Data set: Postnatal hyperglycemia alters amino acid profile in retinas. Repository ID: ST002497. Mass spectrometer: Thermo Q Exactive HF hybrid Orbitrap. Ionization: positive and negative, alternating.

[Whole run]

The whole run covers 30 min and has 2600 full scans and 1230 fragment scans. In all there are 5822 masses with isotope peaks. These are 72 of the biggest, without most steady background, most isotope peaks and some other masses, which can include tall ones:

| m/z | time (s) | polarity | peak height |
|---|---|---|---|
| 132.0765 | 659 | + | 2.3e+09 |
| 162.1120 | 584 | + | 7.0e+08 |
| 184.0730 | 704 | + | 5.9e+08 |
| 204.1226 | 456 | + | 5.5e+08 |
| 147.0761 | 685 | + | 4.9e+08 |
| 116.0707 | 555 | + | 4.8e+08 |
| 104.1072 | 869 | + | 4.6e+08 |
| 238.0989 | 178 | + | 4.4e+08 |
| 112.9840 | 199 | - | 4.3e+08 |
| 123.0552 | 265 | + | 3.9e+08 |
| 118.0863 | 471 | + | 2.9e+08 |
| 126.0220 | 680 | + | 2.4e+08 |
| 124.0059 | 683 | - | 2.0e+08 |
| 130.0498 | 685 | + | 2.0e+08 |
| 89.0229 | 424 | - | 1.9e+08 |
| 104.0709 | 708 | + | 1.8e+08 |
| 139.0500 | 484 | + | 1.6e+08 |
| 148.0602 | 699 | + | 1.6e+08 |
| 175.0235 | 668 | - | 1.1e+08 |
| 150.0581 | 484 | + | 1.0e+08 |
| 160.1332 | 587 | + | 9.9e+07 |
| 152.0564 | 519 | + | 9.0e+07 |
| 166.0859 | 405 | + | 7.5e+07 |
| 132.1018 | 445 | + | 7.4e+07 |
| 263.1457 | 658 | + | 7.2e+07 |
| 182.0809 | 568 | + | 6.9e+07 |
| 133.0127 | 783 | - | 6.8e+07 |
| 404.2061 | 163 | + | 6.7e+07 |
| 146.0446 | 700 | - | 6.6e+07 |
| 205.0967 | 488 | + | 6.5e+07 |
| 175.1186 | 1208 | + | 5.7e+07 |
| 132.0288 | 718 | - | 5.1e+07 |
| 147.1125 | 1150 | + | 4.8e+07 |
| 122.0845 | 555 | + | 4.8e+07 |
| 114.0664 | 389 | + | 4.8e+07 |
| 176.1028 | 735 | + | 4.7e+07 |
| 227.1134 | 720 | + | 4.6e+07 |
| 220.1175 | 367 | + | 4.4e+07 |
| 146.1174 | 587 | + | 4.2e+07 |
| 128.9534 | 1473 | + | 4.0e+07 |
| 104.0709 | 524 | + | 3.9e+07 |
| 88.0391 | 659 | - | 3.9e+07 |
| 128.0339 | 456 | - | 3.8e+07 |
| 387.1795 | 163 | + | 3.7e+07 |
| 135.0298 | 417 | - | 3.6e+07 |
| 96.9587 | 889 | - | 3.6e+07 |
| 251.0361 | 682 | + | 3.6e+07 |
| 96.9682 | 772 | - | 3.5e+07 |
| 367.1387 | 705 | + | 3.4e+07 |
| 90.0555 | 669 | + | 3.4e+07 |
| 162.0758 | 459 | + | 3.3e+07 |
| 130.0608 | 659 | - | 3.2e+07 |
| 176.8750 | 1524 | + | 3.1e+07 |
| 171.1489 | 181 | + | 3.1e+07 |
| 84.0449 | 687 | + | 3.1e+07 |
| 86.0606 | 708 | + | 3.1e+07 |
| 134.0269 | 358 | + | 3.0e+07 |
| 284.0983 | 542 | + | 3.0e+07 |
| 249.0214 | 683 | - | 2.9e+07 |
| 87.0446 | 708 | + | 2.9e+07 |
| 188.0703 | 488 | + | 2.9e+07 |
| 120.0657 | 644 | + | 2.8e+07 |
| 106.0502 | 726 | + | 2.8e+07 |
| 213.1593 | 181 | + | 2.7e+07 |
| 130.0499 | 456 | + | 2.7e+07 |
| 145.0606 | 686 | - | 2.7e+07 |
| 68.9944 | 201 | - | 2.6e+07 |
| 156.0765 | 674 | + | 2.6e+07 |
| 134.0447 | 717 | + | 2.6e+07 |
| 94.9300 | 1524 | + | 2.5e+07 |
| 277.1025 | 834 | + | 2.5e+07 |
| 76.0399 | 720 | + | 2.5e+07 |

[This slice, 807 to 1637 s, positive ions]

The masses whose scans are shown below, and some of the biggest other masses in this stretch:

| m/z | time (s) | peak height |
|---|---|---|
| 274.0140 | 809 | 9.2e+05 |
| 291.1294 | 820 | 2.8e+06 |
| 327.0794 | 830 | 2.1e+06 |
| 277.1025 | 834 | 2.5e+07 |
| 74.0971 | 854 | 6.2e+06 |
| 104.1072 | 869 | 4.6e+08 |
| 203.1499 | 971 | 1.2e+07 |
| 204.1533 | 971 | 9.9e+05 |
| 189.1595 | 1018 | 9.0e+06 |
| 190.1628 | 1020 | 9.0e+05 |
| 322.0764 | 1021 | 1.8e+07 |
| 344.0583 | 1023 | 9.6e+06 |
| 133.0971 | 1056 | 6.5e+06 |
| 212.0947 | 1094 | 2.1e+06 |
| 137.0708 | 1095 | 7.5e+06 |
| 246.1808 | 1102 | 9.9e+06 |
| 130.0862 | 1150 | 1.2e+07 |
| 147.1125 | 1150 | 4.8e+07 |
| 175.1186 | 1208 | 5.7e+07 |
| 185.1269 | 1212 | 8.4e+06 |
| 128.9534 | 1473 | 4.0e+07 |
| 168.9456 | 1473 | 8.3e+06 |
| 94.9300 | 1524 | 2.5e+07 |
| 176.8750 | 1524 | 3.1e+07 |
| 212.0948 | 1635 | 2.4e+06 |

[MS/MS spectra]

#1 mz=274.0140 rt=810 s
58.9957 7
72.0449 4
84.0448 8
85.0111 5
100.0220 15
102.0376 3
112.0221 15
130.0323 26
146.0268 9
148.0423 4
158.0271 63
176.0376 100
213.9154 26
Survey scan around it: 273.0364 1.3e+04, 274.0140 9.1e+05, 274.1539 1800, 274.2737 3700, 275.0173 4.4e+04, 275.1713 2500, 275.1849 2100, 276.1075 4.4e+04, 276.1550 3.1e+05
Losses from the precursor: H3PO4 to 176.0376. Low-mass fragments fit 84.0448 C4H6NO+. Formula candidates: C6H13NO7PS+, score 0.42. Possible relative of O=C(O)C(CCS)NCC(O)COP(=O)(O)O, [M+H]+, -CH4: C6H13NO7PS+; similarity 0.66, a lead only.

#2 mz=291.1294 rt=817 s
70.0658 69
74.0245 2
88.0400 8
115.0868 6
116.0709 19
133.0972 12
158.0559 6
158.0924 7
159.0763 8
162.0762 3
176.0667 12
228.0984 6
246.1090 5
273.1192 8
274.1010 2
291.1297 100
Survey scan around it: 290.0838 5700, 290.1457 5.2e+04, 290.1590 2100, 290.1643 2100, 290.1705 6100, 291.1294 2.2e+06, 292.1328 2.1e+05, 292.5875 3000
Formula C10H18N4O6, ion [M+H]+. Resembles Argininosuccinic acid (N=C(NCCCC(N)C(=O)O)NC(CC(=O)O)C(=O)O) but not peak for peak; possibly an isomer.
Peak formulas, by exact mass: m/z 291.1297 C10H19N4O6+ (precursor); m/z 273.1192 C10H17N4O5+ loss of H2O; m/z 246.1090 C9H16N3O5+ loss of CH3NO; m/z 228.0984 C9H14N3O4+ loss of CH5NO2; m/z 176.0667 C5H10N3O4+; m/z 159.0763 C6H11N2O3+; m/z 158.0559 C5H8N3O3+; m/z 133.0972 C5H13N2O2+; m/z 116.0709 C5H10NO2+; m/z 115.0868 C5H11N2O+; m/z 88.0400 C3H6NO2+; m/z 70.0658 C4H8N+

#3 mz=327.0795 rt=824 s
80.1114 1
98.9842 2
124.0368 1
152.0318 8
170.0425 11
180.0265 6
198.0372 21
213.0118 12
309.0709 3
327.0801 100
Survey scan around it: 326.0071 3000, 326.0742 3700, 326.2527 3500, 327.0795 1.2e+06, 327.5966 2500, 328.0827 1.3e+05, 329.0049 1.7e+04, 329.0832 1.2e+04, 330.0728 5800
[M+Na]+ of C11H16N2O8; probably spaglumic acid, CC(=O)NC(CC(=O)O)C(=O)NC(CCC(=O)O)C(=O)O or a near isomer. Estimated probability 0.81. Class: Carboxylic acids and derivatives.
Peak formulas, by exact mass: m/z 327.0801 C11H16N2NaO8+ (precursor); m/z 309.0709 C11H14N2NaO7+ loss of H2O; m/z 213.0118 C5H6N2NaO6+; m/z 198.0372 C6H9NNaO5+; m/z 180.0265 C6H7NNaO4+; m/z 170.0425 C5H9NNaO4+; m/z 152.0318 C5H7NNaO3+; m/z 124.0368 C4H7NNaO2+

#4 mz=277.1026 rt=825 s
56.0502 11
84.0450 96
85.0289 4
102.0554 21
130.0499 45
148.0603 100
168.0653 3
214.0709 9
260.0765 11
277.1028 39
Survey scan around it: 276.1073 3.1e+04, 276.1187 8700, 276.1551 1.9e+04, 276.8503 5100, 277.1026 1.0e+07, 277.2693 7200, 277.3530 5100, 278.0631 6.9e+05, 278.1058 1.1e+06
[M+H]+ of .gamma.-Glutamyl-L-glutamic Acid (C10H16N2O7); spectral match. NC(CCC(=O)NC(CCC(=O)O)C(=O)O)C(=O)O.
Peak formulas, by exact mass: m/z 277.1028 C10H17N2O7+ (precursor); m/z 260.0765 C10H14NO7+ loss of NH3; m/z 214.0709 C9H12NO5+ loss of CH5NO2; m/z 168.0653 C8H10NO3+; m/z 148.0603 C5H10NO4+ (*NC(CCC(=O)O)C(=O)O); m/z 130.0499 C5H8NO3+ (*C(=O)CCC(N)C(=O)O); m/z 102.0554 C4H8NO2+ (*CCC(N)C(=O)O); m/z 85.0289 C4H5O2+; m/z 84.0450 C4H6NO+; m/z 56.0502 C3H6N+

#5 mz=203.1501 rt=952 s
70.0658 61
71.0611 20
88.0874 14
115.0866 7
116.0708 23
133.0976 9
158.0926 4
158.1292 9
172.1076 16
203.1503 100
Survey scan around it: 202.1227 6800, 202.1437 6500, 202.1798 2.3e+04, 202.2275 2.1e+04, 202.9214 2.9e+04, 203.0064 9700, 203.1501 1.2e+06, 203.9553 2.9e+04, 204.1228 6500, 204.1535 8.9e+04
Symmetric dimethylarginine, C8H18N4O2, [M+H]+, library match (level 2). SMILES CN=C(NC)NCCCC(N)C(=O)O Ambiguous: N,N-dimethylarginine (CN(C)C(=N)NCCCC(N)C(=O)O) fits too.
Peak formulas, by exact mass: m/z 203.1503 C8H19N4O2+ (precursor); m/z 172.1076 C7H14N3O2+ loss of CH5N; m/z 158.1292 C7H16N3O+ loss of CH3NO; m/z 133.0976 C5H13N2O2+ loss of C3H6N2; m/z 116.0708 C5H10NO2+ loss of C3H9N3; m/z 115.0866 C5H11N2O+ loss of C3H8N2O; m/z 88.0874 C3H10N3+; m/z 71.0611 C3H7N2+; m/z 70.0658 C4H8N+

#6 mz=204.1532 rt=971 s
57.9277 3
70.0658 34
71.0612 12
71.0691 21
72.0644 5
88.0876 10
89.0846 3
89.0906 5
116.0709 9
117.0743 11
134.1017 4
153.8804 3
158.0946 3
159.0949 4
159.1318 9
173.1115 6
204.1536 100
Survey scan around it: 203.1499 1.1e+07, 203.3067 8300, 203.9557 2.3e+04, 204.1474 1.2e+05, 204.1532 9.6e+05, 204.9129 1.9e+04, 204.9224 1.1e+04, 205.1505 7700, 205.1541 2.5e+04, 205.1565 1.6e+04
Losses from the precursor: CH5N to 173.1115, CH3NO to 159.1318, C2H7N to 159.0949. Low-mass fragments fit 88.0876 C3H10N3+.

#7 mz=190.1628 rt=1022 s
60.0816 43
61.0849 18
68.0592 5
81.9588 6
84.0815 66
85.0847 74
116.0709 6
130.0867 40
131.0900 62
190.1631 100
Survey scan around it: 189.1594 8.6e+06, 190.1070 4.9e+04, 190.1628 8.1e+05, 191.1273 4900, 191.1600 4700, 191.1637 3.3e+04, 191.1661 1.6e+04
Ion formula C9H21N2O2+; adduct and structure open. The selected precursor is its M+1 isotope peak.

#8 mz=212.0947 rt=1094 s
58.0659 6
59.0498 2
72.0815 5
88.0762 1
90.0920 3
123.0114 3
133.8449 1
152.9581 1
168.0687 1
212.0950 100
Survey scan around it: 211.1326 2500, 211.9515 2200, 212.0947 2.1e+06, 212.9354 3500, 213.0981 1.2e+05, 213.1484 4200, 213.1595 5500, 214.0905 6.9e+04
Ion formula C7H18NO4S+; adduct and structure open. Estimated probability 1.00.
Peak formulas, by exact mass: m/z 212.0950 C7H18NO4S+ (precursor); m/z 168.0687 C5H14NO3S+ loss of C2H4O; m/z 123.0114 C3H7O3S+ loss of C4H11NO; m/z 90.0920 C4H12NO+; m/z 88.0762 C4H10NO+; m/z 72.0815 C4H10N+; m/z 59.0498 C3H7O+; m/z 58.0659 C3H8N+

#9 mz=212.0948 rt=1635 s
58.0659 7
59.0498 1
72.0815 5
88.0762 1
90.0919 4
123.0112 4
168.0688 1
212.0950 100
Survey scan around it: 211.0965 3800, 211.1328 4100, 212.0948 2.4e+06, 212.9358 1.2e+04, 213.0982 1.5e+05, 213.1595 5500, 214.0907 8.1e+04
Ion formula C7H18NO4S+; adduct and structure open. Estimated probability 1.00.
Peak formulas, by exact mass: m/z 212.0950 C7H18NO4S+ (precursor); m/z 168.0688 C5H14NO3S+ loss of C2H4O; m/z 123.0112 C3H7O3S+ loss of C4H11NO; m/z 90.0919 C4H12NO+; m/z 88.0762 C4H10NO+; m/z 72.0815 C4H10N+; m/z 59.0498 C3H7O+; m/z 58.0659 C3H8N+

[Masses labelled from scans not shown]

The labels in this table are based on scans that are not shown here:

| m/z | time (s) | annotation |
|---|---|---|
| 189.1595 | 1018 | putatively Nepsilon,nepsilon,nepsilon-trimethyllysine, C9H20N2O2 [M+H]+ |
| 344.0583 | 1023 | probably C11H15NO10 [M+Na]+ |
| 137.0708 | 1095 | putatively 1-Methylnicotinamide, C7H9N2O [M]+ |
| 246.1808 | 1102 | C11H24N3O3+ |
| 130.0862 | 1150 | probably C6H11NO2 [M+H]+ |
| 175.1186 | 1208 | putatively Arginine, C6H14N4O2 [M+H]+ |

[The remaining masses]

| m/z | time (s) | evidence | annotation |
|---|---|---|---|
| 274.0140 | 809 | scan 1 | unknown |
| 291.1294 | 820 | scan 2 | tentatively Argininosuccinic acid or an isomer, C10H18N4O6 [M+H]+ |
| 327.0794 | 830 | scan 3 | likely spaglumic acid or an isomer, C11H16N2O8 [M+Na]+ |
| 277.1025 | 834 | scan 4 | putatively .gamma.-Glutamyl-L-glutamic Acid, C10H16N2O7 [M+H]+ |
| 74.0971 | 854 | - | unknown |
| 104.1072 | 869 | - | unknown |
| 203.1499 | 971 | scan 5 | putatively Symmetric dimethylarginine or an isomer, C8H18N4O2 [M+H]+ |
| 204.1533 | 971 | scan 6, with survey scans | probably an isotope peak of 203.1499 |
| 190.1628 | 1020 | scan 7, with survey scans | probably an isotope peak of 189.1595 |
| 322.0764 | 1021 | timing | probably [M+H]+ of the molecule that gives 344.0583 (C11H15NO10) |
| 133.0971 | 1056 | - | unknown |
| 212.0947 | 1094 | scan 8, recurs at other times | C7H18NO4S+ (perhaps background, or a peak's tail) |
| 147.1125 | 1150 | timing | probably [M+NH4]+ of the molecule that gives 130.0862 (C6H11NO2) |
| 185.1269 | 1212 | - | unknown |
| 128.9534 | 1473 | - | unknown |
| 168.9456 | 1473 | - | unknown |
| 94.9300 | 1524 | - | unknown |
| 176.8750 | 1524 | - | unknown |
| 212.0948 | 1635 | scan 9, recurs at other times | C7H18NO4S+ (perhaps background, or a peak's tail) |

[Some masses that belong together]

- At 1023 s, 2 masses probably come from one molecule, C11H15NO10: 344.0583 [M+Na]+ and 322.0764 [M+H]+.
- At 1150 s, 2 masses probably come from one molecule, C6H11NO2: 130.0862 [M+H]+ and 147.1125 [M+NH4]+.